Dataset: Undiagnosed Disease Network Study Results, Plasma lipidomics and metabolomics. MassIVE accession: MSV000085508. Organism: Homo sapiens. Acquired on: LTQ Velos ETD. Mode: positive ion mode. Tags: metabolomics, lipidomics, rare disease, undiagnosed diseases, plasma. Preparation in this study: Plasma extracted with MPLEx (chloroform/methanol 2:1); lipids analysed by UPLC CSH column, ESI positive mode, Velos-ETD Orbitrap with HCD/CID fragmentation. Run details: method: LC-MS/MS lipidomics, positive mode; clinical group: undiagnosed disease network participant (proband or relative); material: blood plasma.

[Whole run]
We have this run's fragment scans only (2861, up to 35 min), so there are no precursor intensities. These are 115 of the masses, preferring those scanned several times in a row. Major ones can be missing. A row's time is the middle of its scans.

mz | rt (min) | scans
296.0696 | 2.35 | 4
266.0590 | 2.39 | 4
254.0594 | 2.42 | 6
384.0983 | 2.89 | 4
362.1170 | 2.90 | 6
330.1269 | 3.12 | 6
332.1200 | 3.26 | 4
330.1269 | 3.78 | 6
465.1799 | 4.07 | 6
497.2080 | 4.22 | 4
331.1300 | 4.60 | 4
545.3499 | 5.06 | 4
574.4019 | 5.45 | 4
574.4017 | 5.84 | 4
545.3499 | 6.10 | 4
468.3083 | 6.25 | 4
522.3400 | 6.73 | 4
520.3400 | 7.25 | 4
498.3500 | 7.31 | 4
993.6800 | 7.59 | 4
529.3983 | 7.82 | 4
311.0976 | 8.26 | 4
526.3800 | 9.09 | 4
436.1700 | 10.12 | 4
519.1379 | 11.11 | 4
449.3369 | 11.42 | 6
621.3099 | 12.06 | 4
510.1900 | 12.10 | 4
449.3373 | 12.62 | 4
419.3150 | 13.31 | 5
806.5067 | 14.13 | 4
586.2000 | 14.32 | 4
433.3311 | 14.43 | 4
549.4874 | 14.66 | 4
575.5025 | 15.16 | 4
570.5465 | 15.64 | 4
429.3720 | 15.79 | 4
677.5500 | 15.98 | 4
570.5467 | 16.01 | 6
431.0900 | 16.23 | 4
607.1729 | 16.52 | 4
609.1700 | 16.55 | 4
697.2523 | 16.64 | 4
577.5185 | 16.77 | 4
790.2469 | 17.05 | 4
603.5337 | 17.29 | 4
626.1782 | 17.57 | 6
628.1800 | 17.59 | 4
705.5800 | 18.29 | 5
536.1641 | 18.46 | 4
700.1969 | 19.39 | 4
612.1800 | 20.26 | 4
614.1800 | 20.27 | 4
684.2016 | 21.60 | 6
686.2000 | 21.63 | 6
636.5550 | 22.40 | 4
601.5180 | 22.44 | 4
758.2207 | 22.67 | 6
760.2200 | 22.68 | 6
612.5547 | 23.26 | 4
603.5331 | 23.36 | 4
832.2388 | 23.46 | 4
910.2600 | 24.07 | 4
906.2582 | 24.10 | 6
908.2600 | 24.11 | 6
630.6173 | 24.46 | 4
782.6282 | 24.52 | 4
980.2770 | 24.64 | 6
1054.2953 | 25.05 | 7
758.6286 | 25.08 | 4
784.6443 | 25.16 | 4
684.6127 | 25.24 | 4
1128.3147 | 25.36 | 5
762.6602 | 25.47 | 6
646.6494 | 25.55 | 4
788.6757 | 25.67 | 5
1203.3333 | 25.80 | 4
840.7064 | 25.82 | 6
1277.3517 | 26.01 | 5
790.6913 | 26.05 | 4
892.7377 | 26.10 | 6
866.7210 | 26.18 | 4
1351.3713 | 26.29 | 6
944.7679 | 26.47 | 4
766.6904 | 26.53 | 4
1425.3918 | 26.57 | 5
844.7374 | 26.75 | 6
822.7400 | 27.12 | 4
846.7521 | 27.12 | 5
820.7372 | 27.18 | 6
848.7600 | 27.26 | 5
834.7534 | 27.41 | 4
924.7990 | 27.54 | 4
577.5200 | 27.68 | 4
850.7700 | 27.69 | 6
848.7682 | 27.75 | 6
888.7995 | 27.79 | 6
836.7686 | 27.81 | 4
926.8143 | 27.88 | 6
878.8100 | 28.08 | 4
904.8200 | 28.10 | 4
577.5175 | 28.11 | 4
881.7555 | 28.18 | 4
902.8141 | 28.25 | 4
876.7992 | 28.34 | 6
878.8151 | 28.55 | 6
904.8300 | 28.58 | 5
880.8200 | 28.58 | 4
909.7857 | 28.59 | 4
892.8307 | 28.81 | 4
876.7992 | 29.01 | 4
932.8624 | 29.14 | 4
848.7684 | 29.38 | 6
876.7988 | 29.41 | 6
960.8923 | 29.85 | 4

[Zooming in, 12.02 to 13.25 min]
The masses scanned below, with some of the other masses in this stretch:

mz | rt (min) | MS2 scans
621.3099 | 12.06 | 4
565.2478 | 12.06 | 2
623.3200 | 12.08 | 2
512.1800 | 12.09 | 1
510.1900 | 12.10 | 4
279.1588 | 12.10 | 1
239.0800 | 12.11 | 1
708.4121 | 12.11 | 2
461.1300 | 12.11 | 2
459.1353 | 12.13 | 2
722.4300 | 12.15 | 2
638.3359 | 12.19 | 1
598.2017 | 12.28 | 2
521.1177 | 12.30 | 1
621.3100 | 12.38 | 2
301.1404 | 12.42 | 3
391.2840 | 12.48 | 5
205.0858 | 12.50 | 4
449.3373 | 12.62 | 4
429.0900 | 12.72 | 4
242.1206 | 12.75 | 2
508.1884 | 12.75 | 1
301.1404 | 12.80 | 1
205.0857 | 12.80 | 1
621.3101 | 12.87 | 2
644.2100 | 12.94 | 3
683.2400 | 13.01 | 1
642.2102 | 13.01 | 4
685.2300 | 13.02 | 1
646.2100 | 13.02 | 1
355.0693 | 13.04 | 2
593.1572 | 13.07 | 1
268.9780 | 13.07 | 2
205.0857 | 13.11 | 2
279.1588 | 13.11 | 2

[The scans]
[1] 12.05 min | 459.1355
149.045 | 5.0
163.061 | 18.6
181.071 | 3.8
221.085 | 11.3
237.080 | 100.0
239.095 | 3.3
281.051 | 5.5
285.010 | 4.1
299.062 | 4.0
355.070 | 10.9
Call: Tentative formulas, best first: C20H24N2NaO9+, score 0.10. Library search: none.

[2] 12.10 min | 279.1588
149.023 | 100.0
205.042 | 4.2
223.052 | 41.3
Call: [M+H]+ of C16H22O4; a weak lead is Dibutyl phthalate, CCCCOC(=O)c1ccccc1C(=O)OCCCC or something close to it. Likely class: Benzene and substituted derivatives.
Assigned peaks:
149.023 C8H5O3+ (loss of C8H18O)

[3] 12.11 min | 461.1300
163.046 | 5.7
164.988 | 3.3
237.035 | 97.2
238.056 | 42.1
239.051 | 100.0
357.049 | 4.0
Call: Tentative formulas, best first: C20H21N4O9+, score 0.32. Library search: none.

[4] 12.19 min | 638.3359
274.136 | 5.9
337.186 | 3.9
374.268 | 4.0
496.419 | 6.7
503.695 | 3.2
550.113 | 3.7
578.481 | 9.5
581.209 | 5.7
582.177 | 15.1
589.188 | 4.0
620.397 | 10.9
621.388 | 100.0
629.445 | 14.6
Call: Best ion formula, uncertain: C33H54NO7P2+. This ion alone may not settle the call. Some main peaks are unassigned, so the spectrum may be mixed.

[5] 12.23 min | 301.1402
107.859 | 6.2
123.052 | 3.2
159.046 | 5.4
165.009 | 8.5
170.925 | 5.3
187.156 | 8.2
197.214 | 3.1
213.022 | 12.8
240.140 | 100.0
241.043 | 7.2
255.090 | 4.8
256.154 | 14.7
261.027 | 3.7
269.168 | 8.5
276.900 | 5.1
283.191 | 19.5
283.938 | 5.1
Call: The ion is C16H22NaO4+. A better scan would help confirm this. Some main peaks are unassigned, so the spectrum may be mixed.

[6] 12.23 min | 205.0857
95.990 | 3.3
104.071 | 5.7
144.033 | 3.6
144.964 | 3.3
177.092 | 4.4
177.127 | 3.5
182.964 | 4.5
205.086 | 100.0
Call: Best ion formula, uncertain: C12H13O3+. A better scan would help confirm this.

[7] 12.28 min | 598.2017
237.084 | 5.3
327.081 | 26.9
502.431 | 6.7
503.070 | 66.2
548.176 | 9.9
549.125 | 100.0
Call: Reads as siloxane background ion. A better scan would help confirm this.

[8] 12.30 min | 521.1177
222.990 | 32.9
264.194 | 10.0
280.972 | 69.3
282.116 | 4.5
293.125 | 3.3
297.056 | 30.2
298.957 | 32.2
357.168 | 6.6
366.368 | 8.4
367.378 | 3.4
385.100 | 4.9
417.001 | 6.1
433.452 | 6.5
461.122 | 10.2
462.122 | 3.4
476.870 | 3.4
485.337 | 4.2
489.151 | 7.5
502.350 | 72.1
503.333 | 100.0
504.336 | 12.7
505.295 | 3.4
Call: Reads as siloxane background ion. A better scan would help confirm this.

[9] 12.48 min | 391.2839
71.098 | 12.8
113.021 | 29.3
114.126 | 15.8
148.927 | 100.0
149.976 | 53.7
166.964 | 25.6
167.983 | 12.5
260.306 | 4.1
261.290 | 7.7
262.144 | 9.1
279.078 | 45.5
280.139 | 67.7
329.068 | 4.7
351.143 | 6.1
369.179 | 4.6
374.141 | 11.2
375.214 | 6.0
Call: Best ion formula, uncertain: C24H39O4+. A better scan would help confirm this. Some main peaks are unassigned, so the spectrum may be mixed.

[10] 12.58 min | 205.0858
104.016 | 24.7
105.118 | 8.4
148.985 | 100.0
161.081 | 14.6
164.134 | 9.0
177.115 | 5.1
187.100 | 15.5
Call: Best ion formula, uncertain: C12H13O3+. A better scan would help confirm this. Some main peaks are unassigned, so the spectrum may be mixed.

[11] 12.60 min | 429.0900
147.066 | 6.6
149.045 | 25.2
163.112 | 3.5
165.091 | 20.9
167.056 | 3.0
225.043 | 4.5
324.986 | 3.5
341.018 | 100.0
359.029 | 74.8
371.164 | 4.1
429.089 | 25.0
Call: Reads as siloxane background ion.

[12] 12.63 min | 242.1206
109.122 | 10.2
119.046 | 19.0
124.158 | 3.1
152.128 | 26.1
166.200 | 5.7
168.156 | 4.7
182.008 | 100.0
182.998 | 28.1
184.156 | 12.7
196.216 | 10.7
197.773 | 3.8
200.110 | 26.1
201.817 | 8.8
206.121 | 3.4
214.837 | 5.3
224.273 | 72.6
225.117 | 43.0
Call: Best ion formula, uncertain: C12H20NO2S+. A better scan would help confirm this. Some main peaks are unassigned, so the spectrum may be mixed.

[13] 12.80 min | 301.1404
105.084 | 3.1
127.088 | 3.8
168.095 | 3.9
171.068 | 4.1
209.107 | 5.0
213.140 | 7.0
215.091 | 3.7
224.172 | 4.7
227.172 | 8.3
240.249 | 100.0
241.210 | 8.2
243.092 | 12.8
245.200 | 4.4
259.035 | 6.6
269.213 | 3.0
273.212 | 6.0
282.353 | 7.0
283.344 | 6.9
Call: Best ion formula, uncertain: C16H22NaO4+. A better scan would help confirm this. Some main peaks are unassigned, so the spectrum may be mixed.

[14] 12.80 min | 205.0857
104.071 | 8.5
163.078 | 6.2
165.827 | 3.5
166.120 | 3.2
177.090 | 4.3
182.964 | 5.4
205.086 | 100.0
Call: Best ion formula, uncertain: C12H13O3+. A better scan would help confirm this.

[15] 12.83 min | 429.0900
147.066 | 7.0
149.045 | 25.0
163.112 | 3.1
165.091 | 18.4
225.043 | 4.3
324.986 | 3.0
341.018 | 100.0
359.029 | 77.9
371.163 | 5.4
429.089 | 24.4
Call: Reads as siloxane background ion.

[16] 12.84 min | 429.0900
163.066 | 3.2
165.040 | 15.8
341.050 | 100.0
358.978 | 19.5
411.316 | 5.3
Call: Reads as siloxane background ion. A better scan would help confirm this.

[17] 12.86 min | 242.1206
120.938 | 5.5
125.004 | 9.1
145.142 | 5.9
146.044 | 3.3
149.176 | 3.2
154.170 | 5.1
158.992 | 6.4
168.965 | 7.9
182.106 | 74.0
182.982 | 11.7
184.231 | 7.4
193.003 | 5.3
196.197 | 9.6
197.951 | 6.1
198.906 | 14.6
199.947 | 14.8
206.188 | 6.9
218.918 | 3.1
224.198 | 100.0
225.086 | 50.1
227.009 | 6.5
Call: Best ion formula, uncertain: C12H20NO2S+. A better scan would help confirm this. Some main peaks are unassigned, so the spectrum may be mixed.

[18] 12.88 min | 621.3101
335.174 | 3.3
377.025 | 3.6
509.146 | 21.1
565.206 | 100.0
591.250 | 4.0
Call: The ion is C33H51O7P2+. A better scan would help confirm this. Some main peaks are unassigned, so the spectrum may be mixed.

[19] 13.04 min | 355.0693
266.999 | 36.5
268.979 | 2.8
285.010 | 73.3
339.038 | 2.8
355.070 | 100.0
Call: Reads as siloxane background ion.

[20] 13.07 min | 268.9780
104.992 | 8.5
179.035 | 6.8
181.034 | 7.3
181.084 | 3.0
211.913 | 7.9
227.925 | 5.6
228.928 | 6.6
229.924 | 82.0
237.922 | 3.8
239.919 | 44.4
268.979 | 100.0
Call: Reads as inorganic or metal-containing ion.

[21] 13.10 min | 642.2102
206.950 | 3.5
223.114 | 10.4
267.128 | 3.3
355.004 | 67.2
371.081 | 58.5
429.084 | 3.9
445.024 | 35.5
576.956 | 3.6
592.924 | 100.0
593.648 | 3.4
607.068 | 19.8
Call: Reads as siloxane background ion. A better scan would help confirm this.

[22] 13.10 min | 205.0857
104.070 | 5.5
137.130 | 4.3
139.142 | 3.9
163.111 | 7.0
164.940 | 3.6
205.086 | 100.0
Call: Best ion formula, uncertain: C12H13O3+.

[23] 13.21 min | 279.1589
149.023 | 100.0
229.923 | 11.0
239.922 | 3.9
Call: Likely formula C16H22O4 ([M+H]+, ion C16H23O4+). Likely class: Benzene and substituted derivatives.
Assigned peaks:
149.023 C8H5O3+ (loss of C8H18O)

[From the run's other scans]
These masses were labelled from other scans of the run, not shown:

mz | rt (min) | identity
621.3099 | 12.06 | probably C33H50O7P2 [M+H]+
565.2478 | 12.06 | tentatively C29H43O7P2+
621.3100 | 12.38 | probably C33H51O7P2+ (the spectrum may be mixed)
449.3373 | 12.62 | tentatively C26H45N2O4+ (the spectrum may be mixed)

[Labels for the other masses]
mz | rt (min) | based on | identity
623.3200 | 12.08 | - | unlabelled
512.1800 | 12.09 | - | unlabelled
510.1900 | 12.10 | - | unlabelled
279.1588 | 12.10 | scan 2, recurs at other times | tentatively Dibutyl phthalate or an isomer, C16H22O4 [M+H]+, usually a lab contaminant (perhaps background, or a peak's tail)
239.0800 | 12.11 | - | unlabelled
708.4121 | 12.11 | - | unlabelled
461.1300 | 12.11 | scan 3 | unlabelled
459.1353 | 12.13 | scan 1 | unlabelled
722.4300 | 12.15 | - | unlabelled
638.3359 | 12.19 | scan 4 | tentatively C33H54NO7P2+ (the spectrum may be mixed)
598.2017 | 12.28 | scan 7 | probably a siloxane background ion
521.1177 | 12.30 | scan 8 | probably a siloxane background ion
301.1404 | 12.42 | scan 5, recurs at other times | probably C16H22NaO4+ (the spectrum may be mixed) (perhaps background, or a peak's tail)
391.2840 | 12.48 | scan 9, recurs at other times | tentatively C24H39O4+ (the spectrum may be mixed) (perhaps background, or a peak's tail)
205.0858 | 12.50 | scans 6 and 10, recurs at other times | tentatively C12H13O3+ (perhaps background, or a peak's tail)
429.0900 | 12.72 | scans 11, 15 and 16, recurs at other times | probably a siloxane background ion (perhaps background, or a peak's tail)
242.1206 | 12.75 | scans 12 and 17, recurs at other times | tentatively C12H20NO2S+ (the spectrum may be mixed) (perhaps background, or a peak's tail)
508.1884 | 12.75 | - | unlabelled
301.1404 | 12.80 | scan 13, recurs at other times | tentatively C16H22NaO4+ (the spectrum may be mixed) (perhaps background, or a peak's tail)
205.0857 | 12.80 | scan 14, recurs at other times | tentatively C12H13O3+ (perhaps background, or a peak's tail)
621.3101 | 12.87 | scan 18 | probably C33H51O7P2+ (the spectrum may be mixed)
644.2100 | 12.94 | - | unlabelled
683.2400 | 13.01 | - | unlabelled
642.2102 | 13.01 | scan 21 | probably a siloxane background ion
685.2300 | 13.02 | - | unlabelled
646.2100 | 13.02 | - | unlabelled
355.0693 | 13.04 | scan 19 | probably a siloxane background ion
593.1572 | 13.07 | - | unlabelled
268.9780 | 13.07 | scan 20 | probably an inorganic or metal-containing ion
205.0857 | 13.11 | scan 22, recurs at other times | tentatively C12H13O3+ (perhaps background, or a peak's tail)
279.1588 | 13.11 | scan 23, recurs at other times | probably C16H22O4 [M+H]+ (perhaps background, or a peak's tail)